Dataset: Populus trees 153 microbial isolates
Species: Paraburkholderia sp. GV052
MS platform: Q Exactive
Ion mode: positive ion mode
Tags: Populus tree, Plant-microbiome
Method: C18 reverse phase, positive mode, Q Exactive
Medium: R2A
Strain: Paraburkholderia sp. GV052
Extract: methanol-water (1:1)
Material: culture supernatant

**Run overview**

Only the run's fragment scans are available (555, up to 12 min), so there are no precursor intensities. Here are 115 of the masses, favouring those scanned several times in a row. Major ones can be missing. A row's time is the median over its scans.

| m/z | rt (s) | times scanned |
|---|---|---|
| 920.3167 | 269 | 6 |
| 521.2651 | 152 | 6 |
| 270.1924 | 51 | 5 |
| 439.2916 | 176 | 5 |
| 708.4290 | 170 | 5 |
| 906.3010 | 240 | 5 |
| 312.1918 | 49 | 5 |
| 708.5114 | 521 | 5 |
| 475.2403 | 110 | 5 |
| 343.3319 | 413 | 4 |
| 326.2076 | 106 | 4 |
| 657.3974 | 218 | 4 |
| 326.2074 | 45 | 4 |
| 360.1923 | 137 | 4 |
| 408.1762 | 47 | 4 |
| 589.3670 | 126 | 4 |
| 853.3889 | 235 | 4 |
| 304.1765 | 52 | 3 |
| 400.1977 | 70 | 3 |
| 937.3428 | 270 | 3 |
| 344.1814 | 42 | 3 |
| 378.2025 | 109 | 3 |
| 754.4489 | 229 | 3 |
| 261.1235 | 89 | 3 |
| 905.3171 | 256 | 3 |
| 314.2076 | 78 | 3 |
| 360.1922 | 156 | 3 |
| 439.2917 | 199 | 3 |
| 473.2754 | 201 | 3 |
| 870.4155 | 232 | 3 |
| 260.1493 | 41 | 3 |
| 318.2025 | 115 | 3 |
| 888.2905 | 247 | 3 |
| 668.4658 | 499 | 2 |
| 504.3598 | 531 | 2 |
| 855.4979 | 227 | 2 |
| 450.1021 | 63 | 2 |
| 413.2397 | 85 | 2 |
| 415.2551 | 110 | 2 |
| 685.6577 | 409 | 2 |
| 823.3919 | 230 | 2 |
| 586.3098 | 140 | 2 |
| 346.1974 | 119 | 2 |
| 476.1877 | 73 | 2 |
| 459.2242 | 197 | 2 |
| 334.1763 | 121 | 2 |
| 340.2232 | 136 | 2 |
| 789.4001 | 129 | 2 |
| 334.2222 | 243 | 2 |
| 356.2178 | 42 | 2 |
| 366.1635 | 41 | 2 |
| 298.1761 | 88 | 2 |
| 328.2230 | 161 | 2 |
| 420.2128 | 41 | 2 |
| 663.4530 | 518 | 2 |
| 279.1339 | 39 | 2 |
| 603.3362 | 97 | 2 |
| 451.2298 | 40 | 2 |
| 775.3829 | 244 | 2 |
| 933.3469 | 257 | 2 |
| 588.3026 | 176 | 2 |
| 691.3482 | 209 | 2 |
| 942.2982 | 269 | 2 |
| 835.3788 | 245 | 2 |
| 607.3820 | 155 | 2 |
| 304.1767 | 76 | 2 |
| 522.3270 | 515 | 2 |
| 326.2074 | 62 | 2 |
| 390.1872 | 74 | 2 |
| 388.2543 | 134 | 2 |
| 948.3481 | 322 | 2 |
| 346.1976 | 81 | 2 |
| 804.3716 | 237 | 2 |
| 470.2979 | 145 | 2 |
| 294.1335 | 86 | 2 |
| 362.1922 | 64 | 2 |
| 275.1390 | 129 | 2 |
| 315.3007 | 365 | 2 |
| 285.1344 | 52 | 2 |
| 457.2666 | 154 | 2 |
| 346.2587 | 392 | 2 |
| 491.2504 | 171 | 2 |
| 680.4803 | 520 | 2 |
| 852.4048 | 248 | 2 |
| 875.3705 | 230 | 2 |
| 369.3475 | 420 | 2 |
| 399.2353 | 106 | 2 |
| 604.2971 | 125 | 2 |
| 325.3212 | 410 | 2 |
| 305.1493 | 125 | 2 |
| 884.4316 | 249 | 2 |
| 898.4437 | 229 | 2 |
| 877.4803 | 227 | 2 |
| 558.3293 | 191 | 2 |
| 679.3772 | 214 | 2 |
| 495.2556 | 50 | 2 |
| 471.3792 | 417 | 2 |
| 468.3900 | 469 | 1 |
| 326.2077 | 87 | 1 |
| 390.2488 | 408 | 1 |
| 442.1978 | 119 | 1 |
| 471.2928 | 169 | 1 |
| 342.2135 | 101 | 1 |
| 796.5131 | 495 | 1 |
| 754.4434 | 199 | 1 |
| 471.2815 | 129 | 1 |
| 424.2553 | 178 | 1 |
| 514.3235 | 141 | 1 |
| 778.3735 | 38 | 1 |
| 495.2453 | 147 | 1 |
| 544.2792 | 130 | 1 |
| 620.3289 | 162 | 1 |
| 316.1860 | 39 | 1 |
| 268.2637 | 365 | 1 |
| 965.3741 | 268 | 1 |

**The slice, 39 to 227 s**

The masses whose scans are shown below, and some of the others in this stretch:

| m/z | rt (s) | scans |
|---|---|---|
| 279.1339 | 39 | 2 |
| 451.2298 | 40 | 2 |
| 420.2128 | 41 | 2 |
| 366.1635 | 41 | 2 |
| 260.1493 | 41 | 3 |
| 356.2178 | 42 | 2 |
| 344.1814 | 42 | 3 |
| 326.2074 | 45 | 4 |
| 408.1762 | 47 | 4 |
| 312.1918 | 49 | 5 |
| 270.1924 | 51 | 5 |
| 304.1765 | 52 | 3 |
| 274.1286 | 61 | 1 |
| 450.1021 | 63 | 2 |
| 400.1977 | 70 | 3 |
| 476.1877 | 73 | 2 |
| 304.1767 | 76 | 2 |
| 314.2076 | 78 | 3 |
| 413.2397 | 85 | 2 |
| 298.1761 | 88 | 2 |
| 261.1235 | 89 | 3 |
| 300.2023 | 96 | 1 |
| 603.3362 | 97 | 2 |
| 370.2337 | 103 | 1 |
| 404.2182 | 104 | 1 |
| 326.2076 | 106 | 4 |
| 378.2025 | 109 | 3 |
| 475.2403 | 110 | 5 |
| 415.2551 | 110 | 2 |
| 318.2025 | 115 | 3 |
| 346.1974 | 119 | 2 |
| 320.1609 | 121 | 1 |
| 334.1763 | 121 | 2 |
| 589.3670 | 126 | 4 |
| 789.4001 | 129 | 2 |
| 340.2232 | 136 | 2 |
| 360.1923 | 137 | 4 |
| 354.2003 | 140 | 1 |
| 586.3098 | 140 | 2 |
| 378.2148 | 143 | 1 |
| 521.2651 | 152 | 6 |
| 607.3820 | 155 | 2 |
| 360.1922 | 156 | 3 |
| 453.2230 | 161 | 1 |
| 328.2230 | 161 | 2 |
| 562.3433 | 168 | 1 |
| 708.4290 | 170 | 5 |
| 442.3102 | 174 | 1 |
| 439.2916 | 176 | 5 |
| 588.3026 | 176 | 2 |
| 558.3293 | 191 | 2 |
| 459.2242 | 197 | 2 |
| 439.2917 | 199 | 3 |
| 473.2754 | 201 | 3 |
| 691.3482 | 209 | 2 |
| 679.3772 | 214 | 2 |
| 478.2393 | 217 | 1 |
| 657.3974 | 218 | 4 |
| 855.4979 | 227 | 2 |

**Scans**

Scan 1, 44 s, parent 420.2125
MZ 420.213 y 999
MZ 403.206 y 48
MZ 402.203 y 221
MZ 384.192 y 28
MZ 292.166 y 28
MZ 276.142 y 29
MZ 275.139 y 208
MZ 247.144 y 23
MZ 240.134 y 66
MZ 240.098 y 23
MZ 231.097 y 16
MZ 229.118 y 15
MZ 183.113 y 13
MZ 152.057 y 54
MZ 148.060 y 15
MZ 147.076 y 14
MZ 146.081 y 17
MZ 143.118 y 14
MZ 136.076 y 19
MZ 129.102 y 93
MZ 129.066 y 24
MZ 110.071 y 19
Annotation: Ion formula C21H30N3O6+; adduct and structure open. Likely class: Carboxylic acids and derivatives.
Fragment ions: 110.071 C5H8N3+ | 129.066 C5H9N2O2+ | 129.102 C6H13N2O+ | 136.076 C8H10NO+ | 143.118 C7H15N2O+ | 146.081 C6H12NO3+ | 147.076 C5H11N2O3+ | 148.060 C5H10NO4+ | 183.113 C9H15N2O2+ | 229.118 C10H17N2O4+ | 231.097 C9H15N2O5+ | 240.098 C10H14N3O4+ | 240.134 C11H18N3O3+ | 247.144 C14H19N2O2+ | 275.139 C15H19N2O3+ | 292.166 C15H22N3O3+ | 384.192 C21H26N3O4+ (2 H2O lost) | 402.203 C21H28N3O5+ (H2O lost) | 420.213 precursor

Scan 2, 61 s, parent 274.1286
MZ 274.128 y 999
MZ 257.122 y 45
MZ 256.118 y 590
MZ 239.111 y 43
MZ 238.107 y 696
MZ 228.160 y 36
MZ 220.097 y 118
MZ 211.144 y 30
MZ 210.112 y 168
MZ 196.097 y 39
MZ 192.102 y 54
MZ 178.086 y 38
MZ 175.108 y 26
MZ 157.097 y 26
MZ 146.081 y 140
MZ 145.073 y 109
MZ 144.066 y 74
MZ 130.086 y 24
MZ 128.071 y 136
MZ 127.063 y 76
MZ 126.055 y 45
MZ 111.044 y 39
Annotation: Likely formula C12H19NO6 ([M+H]+, ion C12H20NO6+).
Fragment ions: 111.044 C6H7O2+ | 126.055 C6H8NO2+ | 128.071 C6H10NO2+ | 144.066 C6H10NO3+ | 146.081 C6H12NO3+ | 178.086 C10H12NO2+ | 192.102 C11H14NO2+ | 196.097 C10H14NO3+ (C2H6O3 lost) | 210.112 C11H16NO3+ (CH2O2 + H2O lost) | 220.097 C12H14NO3+ (3 H2O lost) | 238.107 C12H16NO4+ (2 H2O lost) | 256.118 C12H18NO5+ (H2O lost) | 274.128 precursor

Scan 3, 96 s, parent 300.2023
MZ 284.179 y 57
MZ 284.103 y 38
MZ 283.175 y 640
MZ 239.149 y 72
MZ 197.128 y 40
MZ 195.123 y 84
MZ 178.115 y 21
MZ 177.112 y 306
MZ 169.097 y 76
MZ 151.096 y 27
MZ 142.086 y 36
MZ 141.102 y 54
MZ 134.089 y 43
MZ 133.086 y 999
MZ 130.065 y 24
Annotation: Hexaethylene glycol, OCCOCCOCCOCCOCCOCCO; C12H26O7, [M+NH4]+. No standard was run. Likely class: Organooxygen compounds.
Ranked candidates for C12H26O7 [M+NH4]+: Hexaethylene glycol, OCCOCCOCCOCCOCCOCCO 0.97 | other 0.03
Fragment ions: 133.086 C6H13O3+ | 195.123 C8H19O5+ | 239.149 C10H23O6+ (C2H7NO lost) | 283.175 C12H27O7+ (NH3 lost)

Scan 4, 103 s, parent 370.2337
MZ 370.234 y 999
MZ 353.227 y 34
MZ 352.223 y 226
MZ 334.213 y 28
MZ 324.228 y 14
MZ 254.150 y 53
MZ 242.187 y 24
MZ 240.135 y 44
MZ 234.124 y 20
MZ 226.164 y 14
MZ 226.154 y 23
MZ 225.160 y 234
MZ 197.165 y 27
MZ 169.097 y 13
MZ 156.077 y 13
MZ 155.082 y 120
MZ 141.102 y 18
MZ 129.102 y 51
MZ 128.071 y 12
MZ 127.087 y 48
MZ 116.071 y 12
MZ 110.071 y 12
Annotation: Ion formula C18H32N3O5+; adduct and structure open. Likely class: Carboxylic acids and derivatives.
Fragment ions: 110.071 C5H8N3+ | 116.071 C5H10NO2+ | 127.087 C6H11N2O+ | 128.071 C6H10NO2+ | 129.102 C6H13N2O+ | 141.102 C7H13N2O+ | 155.082 C7H11N2O2+ | 156.077 C6H10N3O2+ | 169.097 C8H13N2O2+ | 197.165 C11H21N2O+ | 225.160 C12H21N2O2+ | 240.135 C11H18N3O3+ | 242.187 C12H24N3O2+ | 254.150 C12H20N3O3+ | 324.228 C17H30N3O3+ (CH2O2 lost) | 334.213 C18H28N3O3+ (2 H2O lost) | 352.223 C18H30N3O4+ (H2O lost) | 370.234 precursor

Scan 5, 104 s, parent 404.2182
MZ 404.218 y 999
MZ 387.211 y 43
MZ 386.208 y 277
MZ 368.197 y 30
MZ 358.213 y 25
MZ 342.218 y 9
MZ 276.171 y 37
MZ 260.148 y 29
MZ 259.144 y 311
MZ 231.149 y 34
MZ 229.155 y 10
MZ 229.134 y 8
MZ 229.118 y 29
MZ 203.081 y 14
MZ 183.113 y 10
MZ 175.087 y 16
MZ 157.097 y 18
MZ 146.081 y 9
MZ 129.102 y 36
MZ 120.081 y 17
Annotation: Likely formula C21H29N3O5 ([M+H]+, ion C21H30N3O5+).
Fragment ions: 120.081 C8H10N+ | 129.102 C6H13N2O+ | 157.097 C7H13N2O2+ | 175.087 C10H11N2O+ | 203.081 C11H11N2O2+ | 229.118 C10H17N2O4+ | 231.149 C14H19N2O+ | 259.144 C15H19N2O2+ | 276.171 C15H22N3O2+ | 358.213 C20H28N3O3+ (CH2O2 lost) | 368.197 C21H26N3O3+ (2 H2O lost) | 386.208 C21H28N3O4+ (H2O lost) | 404.218 precursor

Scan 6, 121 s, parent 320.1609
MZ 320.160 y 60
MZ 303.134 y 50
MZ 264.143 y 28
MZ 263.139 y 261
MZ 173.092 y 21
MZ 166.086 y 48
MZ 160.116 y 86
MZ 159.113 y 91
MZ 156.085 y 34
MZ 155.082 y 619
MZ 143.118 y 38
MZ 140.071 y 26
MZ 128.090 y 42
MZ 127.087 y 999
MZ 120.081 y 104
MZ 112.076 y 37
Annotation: Ion formula C16H22N3O4+; adduct and structure open.
Fragment ions: 120.081 C8H10N+ | 127.087 C6H11N2O+ | 155.082 C7H11N2O2+ | 159.113 C7H15N2O2+ | 166.086 C9H12NO2+ | 263.139 C14H19N2O3+ (C2H3NO lost) | 303.134 C16H19N2O4+ (NH3 lost) | 320.160 precursor

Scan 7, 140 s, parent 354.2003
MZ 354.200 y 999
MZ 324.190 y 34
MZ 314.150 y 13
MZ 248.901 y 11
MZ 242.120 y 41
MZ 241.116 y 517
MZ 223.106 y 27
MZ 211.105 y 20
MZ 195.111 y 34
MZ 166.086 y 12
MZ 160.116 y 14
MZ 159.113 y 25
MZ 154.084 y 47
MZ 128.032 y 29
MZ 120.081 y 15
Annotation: Likely formula C15H29N3O5 ([M+Na]+, ion C15H29N3NaO5+).
Fragment ions: 128.032 C3H7NNaO3+ | 154.084 C6H13NNaO2+ | 159.113 C7H15N2O2+ | 195.111 C8H16N2NaO2+ | 223.106 C9H16N2NaO3+ | 241.116 C9H18N2NaO4+ | 324.190 C14H27N3NaO4+ (CH2O lost) | 354.200 precursor

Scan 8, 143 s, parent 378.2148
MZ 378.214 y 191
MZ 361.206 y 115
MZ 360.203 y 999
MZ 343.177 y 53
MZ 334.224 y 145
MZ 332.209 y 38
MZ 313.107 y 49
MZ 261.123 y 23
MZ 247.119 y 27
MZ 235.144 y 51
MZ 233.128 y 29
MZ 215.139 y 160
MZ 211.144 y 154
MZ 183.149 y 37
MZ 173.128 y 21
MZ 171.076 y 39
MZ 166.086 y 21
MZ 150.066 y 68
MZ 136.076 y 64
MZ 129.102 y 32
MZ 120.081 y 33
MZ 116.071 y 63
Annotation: Tentative composition C21H29N3NaO2+.

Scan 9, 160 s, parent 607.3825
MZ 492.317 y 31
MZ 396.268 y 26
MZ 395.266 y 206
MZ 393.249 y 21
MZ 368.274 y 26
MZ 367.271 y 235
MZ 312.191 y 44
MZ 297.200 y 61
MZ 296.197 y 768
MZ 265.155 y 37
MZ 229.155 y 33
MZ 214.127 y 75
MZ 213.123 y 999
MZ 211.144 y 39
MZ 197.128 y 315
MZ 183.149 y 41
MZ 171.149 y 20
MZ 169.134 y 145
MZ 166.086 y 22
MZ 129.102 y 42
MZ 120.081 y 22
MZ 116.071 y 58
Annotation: Tentatively CC(C)C(NC(=O)C1CCCN1)C(=O)NC(C(=O)NC(C(=O)N1CCCC1C(=O)N1CCCC1C(=O)O)C(C)C)C(C)C or a related isomer (C30H50N6O7, [M+H]+). Likely class: Polypeptides.
Fragment ions: 116.071 C5H10NO2+ | 129.102 C6H13N2O+ | 169.134 C9H17N2O+ | 183.149 C10H19N2O+ | 197.128 C10H17N2O2+ | 213.123 C10H17N2O3+ | 296.197 C15H26N3O3+ | 312.191 C15H26N3O4+ | 395.266 C20H35N4O4+

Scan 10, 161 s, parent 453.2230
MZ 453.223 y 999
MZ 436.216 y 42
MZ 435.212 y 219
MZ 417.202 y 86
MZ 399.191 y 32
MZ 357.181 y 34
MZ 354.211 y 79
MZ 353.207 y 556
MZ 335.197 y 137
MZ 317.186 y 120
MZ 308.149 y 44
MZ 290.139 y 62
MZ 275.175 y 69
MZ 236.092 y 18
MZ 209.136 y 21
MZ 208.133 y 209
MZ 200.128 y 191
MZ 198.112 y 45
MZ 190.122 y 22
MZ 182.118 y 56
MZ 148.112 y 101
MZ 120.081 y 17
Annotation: Likely formula C22H32N2O8 ([M+H]+, ion C22H33N2O8+).
Fragment ions: 148.112 C10H14N+ | 182.118 C10H16NO2+ | 198.112 C10H16NO3+ | 200.128 C10H18NO3+ | 208.133 C12H18NO2+ | 275.175 C16H23N2O2+ | 290.139 C16H20NO4+ | 308.149 C16H22NO5+ | 317.186 C18H25N2O3+ | 335.197 C18H27N2O4+ | 353.207 C18H29N2O5+ | 357.181 C20H25N2O4+ | 399.191 C22H27N2O5+ (3 H2O lost) | 417.202 C22H29N2O6+ (2 H2O lost) | 435.212 C22H31N2O7+ (H2O lost) | 453.223 precursor

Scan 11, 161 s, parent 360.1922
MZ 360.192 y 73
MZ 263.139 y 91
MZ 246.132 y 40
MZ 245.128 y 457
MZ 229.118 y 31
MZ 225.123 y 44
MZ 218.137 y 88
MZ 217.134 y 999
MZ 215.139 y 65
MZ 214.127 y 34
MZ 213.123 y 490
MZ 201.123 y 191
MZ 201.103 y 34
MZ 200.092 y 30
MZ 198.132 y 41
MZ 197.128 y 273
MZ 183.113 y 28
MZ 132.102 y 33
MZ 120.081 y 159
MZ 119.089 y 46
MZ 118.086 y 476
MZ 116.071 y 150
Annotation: Tentatively Pro-Phe-Pro, O=C(NC(Cc1ccccc1)C(=O)N1CCCC1C(=O)O)C1CCCN1 or a related isomer (C19H25N3O4, [M+H]+). Likely class: Polypeptides.
Ranked candidates for C19H25N3O4 [M+H]+: Pro-Phe-Pro, O=C(NC(Cc1ccccc1)C(=O)N1CCCC1C(=O)O)C1CCCN1 0.28 | Phe-Pro-Pro, NC(Cc1ccccc1)C(=O)N1CCCC1C(=O)N1CCCC1C(=O)O 0.22 | other 0.50
Fragment ions: 116.071 C5H10NO2+ | 118.086 C5H12NO2+ | 120.081 C8H10N+ | 197.128 C10H17N2O2+ | 201.123 C9H17N2O3+ | 213.123 C10H17N2O3+ | 215.139 C10H19N2O3+ | 217.134 C13H17N2O+ | 225.123 C11H17N2O3+ | 245.128 C14H17N2O2+ | 263.139 C14H19N2O3+ (C5H7NO lost) | 360.192 precursor

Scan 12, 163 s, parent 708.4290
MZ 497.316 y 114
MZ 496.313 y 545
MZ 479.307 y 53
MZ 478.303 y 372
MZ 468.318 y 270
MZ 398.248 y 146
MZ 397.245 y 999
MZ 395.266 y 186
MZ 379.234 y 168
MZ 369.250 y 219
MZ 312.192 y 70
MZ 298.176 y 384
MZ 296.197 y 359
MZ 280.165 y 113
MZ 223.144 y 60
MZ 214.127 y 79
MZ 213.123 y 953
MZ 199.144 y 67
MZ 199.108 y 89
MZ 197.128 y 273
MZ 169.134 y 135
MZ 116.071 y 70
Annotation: Likely CC(C)C(NC(=O)C(NC(=O)C1CCCN1C(=O)C(N)C(C)O)C(C)C)C(=O)NC(C(=O)N1CCCC1C(=O)N1CCCC1C(=O)O)C(C)C or a close isomer (C34H57N7O9, [M+H]+). Likely class: Polypeptides.
Fragment ions: 116.071 C5H10NO2+ | 169.134 C9H17N2O+ | 197.128 C10H17N2O2+ | 199.108 C9H15N2O3+ | 199.144 C10H19N2O2+ | 213.123 C10H17N2O3+ | 223.144 C12H19N2O2+ | 280.165 C14H22N3O3+ | 296.197 C15H26N3O3+ | 298.176 C14H24N3O4+ | 312.192 C15H26N3O4+ | 496.313 C24H42N5O6+

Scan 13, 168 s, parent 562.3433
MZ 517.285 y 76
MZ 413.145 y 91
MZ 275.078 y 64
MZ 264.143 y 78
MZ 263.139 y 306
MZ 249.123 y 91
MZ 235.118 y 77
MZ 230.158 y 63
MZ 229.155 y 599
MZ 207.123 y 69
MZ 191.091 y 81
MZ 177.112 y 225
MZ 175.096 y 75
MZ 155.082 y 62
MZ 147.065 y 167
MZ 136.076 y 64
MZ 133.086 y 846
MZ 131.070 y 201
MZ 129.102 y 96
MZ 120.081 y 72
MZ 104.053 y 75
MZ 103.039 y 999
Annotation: Likely formula C24H48O13 ([M+NH4]+, ion C24H52NO13+).
Fragment ions: 103.039 C4H7O3+ | 131.070 C6H11O3+ | 133.086 C6H13O3+ | 147.065 C6H11O4+ | 175.096 C8H15O4+ | 177.112 C8H17O4+ | 191.091 C8H15O5+ | 207.123 C9H19O5+ | 235.118 C10H19O6+ | 517.285 C22H45O13+ (C2H7N lost)

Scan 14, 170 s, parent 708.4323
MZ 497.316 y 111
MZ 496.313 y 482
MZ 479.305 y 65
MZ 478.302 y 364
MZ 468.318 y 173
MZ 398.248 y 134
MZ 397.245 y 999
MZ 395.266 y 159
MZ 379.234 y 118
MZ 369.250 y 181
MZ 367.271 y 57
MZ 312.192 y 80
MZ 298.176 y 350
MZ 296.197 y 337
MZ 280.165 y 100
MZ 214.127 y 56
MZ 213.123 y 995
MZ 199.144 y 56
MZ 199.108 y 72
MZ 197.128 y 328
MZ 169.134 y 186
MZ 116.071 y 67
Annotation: Likely CC(C)C(NC(=O)C(NC(=O)C1CCCN1C(=O)C(N)C(C)O)C(C)C)C(=O)NC(C(=O)N1CCCC1C(=O)N1CCCC1C(=O)O)C(C)C or a close isomer (C34H57N7O9, [M+H]+).
Fragment ions: 116.071 C5H10NO2+ | 169.134 C9H17N2O+ | 197.128 C10H17N2O2+ | 199.108 C9H15N2O3+ | 199.144 C10H19N2O2+ | 213.123 C10H17N2O3+ | 280.165 C14H22N3O3+ | 296.197 C15H26N3O3+ | 298.176 C14H24N3O4+ | 367.271 C19H35N4O3+ | 496.313 C24H42N5O6+

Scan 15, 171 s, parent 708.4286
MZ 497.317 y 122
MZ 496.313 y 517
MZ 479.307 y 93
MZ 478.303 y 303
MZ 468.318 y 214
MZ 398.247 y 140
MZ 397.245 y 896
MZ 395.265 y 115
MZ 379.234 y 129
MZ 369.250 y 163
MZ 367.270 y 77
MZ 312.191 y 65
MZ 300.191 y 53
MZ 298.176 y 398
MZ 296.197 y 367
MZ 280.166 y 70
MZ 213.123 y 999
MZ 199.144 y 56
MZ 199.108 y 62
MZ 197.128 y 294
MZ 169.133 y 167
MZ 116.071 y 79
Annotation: Likely CC(C)C(NC(=O)C(NC(=O)C1CCCN1C(=O)C(N)C(C)O)C(C)C)C(=O)NC(C(=O)N1CCCC1C(=O)N1CCCC1C(=O)O)C(C)C or a close isomer (C34H57N7O9, [M+H]+). Likely class: Polypeptides.
Fragment ions: 116.071 C5H10NO2+ | 169.133 C9H17N2O+ | 197.128 C10H17N2O2+ | 199.108 C9H15N2O3+ | 199.144 C10H19N2O2+ | 213.123 C10H17N2O3+ | 280.166 C14H22N3O3+ | 296.197 C15H26N3O3+ | 298.176 C14H24N3O4+ | 496.313 C24H42N5O6+

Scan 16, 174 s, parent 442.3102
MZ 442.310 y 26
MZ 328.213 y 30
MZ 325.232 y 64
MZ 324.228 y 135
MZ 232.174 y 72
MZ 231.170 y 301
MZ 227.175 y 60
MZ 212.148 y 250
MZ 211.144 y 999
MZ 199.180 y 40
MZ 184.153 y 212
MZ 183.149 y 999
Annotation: Formula C23H43N3O3S ([M+H]+), rings plus double bonds: 4. No structure assigned.
Fragment ions: 183.149 C10H19N2O+ | 199.180 C11H23N2O+ | 211.144 C11H19N2O2+ | 227.175 C12H23N2O2+ | 231.170 C11H23N2O3+ | 324.228 C17H30N3O3+ | 442.310 precursor

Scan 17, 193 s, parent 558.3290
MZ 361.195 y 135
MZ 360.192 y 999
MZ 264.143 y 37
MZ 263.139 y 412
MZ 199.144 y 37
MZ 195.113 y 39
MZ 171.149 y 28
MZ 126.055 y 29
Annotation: Likely CC(C)C(N)C(=O)NC(C(=O)N1CCCC1C(=O)N1CCCC1C(=O)NC(Cc1ccccc1)C(=O)O)C(C)C or a close isomer (C29H43N5O6, [M+H]+).
Fragment ions: 263.139 C14H19N2O3+ | 360.192 C19H26N3O4+

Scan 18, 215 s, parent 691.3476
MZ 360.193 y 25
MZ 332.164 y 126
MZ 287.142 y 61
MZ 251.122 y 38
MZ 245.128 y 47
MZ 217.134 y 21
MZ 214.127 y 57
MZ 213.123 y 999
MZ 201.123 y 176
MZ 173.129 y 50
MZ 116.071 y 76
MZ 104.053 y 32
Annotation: Tentative composition C33H51N6O8S+.
Fragment ions: 116.071 C5H10NO2+ | 173.129 C8H17N2O2+ | 201.123 C9H17N2O3+ | 213.123 C10H17N2O3+ | 245.128 C14H17N2O2+

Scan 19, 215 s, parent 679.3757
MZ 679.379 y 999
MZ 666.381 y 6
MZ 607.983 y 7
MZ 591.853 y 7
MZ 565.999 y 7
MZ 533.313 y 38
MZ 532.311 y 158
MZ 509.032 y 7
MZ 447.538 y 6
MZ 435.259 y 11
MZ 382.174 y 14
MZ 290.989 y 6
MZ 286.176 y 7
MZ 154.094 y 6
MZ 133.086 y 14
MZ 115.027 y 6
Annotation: Likely formula C34H52N6O7 ([M+Na]+, ion C34H52N6NaO7+).
Ranked candidates for C34H52N6O7 [M+Na]+: CC(C)C(N)C(=O)NC(C(=O)NC(C(=O)N1CCCC1C(=O)N1CCCC1C(=O)NC(Cc1ccccc1)C(=O)O)C(C)C)C(C)C 0.17 | other 0.83
Fragment ions: 286.176 C13H24N3O4+ | 532.311 C25H43N5NaO6+ | 679.379 precursor

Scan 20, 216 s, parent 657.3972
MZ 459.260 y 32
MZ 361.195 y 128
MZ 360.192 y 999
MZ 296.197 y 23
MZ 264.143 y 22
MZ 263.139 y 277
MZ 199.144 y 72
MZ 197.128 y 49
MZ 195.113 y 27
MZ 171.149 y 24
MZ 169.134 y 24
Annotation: Appears at about the same time as scan 19, and together they fit one molecule, C34H52N6O7, as [M+Na]+ there and [M+H]+ here. Likely CC(C)C(N)C(=O)NC(C(=O)NC(C(=O)N1CCCC1C(=O)N1CCCC1C(=O)NC(Cc1ccccc1)C(=O)O)C(C)C)C(C)C or a close isomer (C34H52N6O7, [M+H]+).
Fragment ions: 197.128 C10H17N2O2+ | 199.144 C10H19N2O2+ | 263.139 C14H19N2O3+ | 360.192 C19H26N3O4+

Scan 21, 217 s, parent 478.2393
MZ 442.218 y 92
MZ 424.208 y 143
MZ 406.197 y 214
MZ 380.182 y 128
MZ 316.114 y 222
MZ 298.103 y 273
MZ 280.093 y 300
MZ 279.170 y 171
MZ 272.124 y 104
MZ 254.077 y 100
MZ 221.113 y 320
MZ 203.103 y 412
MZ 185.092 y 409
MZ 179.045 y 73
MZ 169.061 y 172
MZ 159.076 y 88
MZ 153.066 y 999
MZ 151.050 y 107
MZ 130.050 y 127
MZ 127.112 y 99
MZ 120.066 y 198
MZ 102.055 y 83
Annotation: Likely formula C20H35N3O10 ([M+H]+, ion C20H36N3O10+).
Fragment ions: 102.055 C4H8NO2+ | 120.066 C4H10NO3+ | 127.112 C8H15O+ | 130.050 C5H8NO3+ | 151.050 C7H7N2O2+ | 153.066 C7H9N2O2+ | 159.076 C6H11N2O3+ | 169.061 C7H9N2O3+ | 179.045 C8H7N2O3+ | 185.092 C8H13N2O3+ | 203.103 C8H15N2O4+ | 221.113 C8H17N2O5+ | 254.077 C10H12N3O5+ | 272.124 C11H18N3O5+ | 279.170 C15H23N2O3+ | 316.114 C12H18N3O7+ | 380.182 C18H26N3O6+ | 406.197 C20H28N3O6+ | 424.208 C20H30N3O7+ (3 H2O lost) | 442.218 C20H32N3O8+ (2 H2O lost)

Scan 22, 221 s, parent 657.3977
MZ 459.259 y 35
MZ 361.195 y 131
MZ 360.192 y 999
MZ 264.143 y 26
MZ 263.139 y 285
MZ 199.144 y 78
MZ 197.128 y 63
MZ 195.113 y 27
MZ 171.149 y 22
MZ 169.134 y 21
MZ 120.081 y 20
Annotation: Appears at about the same time as scan 19, and the two masses fit one molecule, C34H52N6O7, as [M+Na]+ there and [M+H]+ here. Likely CC(C)C(N)C(=O)NC(C(=O)NC(C(=O)N1CCCC1C(=O)N1CCCC1C(=O)NC(Cc1ccccc1)C(=O)O)C(C)C)C(C)C or a close isomer (C34H52N6O7, [M+H]+).
Fragment ions: 197.128 C10H17N2O2+ | 199.144 C10H19N2O2+ | 263.139 C14H19N2O3+ | 360.192 C19H26N3O4+

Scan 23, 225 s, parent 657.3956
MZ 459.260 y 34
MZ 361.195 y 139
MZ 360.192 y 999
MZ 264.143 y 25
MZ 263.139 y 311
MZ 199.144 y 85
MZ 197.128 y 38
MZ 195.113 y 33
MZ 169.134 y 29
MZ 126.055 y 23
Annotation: Comes out with scan 19, and the two masses fit one molecule, C34H52N6O7, as [M+Na]+ there and [M+H]+ here. Likely CC(C)C(N)C(=O)NC(C(=O)NC(C(=O)N1CCCC1C(=O)N1CCCC1C(=O)NC(Cc1ccccc1)C(=O)O)C(C)C)C(C)C or a close isomer (C34H52N6O7, [M+H]+).
Fragment ions: 199.144 C10H19N2O2+ | 263.139 C14H19N2O3+ | 360.192 C19H26N3O4+

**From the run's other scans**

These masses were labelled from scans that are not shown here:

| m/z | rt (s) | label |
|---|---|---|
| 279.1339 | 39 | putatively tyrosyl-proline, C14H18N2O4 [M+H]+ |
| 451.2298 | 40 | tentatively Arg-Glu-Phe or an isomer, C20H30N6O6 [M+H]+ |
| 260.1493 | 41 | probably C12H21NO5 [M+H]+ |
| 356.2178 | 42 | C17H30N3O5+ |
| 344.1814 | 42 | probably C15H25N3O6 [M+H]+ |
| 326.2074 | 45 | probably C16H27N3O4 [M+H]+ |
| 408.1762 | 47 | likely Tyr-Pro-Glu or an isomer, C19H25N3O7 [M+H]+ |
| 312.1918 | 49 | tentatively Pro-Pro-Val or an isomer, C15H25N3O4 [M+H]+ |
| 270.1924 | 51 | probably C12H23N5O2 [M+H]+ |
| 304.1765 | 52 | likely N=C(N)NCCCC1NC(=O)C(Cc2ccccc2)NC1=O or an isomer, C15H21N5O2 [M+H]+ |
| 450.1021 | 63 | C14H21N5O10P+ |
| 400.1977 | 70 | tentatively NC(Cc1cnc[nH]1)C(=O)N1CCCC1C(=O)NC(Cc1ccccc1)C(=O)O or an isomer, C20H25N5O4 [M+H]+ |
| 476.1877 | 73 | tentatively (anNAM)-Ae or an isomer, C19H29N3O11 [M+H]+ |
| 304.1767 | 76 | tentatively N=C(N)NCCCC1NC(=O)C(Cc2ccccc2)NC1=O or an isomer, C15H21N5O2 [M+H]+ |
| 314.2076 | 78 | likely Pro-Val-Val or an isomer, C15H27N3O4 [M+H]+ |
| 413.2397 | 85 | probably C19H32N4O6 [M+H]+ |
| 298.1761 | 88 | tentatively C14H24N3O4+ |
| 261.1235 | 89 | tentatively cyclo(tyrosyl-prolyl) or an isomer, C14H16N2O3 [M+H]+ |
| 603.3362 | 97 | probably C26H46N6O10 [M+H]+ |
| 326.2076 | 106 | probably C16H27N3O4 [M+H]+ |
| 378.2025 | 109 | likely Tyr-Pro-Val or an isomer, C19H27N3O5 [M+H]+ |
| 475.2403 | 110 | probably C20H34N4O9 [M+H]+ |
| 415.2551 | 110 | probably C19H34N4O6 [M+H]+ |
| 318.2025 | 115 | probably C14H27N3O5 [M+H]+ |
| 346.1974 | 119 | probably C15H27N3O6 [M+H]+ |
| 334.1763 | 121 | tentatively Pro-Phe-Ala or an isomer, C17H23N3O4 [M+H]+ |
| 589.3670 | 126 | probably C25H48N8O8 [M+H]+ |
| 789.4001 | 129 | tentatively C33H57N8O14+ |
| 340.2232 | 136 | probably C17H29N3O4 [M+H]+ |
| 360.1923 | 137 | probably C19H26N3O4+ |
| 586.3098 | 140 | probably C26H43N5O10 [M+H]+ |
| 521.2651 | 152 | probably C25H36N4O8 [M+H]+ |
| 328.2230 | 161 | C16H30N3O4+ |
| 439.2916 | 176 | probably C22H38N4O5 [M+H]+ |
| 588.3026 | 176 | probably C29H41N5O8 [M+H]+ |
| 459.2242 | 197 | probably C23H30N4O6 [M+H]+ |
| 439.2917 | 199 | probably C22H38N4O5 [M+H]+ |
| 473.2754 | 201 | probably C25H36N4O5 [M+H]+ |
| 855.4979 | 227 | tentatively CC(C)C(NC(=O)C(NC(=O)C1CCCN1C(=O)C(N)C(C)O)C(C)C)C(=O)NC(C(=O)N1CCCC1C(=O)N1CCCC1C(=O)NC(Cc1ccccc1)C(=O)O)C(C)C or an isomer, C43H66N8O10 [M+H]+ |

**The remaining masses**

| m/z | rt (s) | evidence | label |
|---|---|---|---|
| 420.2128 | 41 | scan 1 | C21H30N3O6+ |
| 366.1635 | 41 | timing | probably [M+Na]+ of the molecule that gives 344.1814 (C15H25N3O6) |
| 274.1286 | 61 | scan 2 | probably C12H19NO6 [M+H]+ |
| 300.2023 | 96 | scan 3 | Hexaethylene glycol, C12H26O7 [M+NH4]+, usually a lab contaminant |
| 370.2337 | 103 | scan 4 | C18H32N3O5+ |
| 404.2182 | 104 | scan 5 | probably C21H29N3O5 [M+H]+ |
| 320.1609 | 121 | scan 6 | C16H22N3O4+ |
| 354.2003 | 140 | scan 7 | probably C15H29N3O5 [M+Na]+ |
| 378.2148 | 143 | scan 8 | tentatively C21H29N3NaO2+ |
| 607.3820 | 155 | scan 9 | tentatively CC(C)C(NC(=O)C1CCCN1)C(=O)NC(C(=O)NC(C(=O)N1CCCC1C(=O)N1CCCC1C(=O)O)C(C)C)C(C)C or an isomer, C30H50N6O7 [M+H]+ |
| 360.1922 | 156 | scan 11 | tentatively Pro-Phe-Pro or an isomer, C19H25N3O4 [M+H]+ |
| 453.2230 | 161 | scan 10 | probably C22H32N2O8 [M+H]+ |
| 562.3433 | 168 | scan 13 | probably C24H48O13 [M+NH4]+ |
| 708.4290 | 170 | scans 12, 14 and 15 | likely CC(C)C(NC(=O)C(NC(=O)C1CCCN1C(=O)C(N)C(C)O)C(C)C)C(=O)NC(C(=O)N1CCCC1C(=O)N1CCCC1C(=O)O)C(C)C or an isomer, C34H57N7O9 [M+H]+ |
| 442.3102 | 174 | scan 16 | probably C23H43N3O3S [M+H]+ |
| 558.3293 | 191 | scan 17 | likely CC(C)C(N)C(=O)NC(C(=O)N1CCCC1C(=O)N1CCCC1C(=O)NC(Cc1ccccc1)C(=O)O)C(C)C or an isomer, C29H43N5O6 [M+H]+ |
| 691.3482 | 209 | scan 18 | tentatively C33H51N6O8S+ |
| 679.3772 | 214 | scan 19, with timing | probably [M+Na]+ of the molecule that gives 657.3974 (C34H52N6O7) |
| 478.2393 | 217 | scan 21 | probably C20H35N3O10 [M+H]+ |
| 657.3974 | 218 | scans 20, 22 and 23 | likely CC(C)C(N)C(=O)NC(C(=O)NC(C(=O)N1CCCC1C(=O)N1CCCC1C(=O)NC(Cc1ccccc1)C(=O)O)C(C)C)C(C)C or an isomer, C34H52N6O7 [M+H]+ |

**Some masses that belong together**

- At 42 s, 2 masses probably come from one molecule, C15H25N3O6: 344.1814 [M+H]+ and 366.1635 [M+Na]+.
- At 218 s, 2 masses probably come from one molecule, likely CC(C)C(N)C(=O)NC(C(=O)NC(C(=O)N1CCCC1C(=O)N1CCCC1C(=O)NC(Cc1ccccc1)C(=O)O)C(C)C)C(C)C or an isomer (C34H52N6O7): 657.3974 [M+H]+ and 679.3772 [M+Na]+.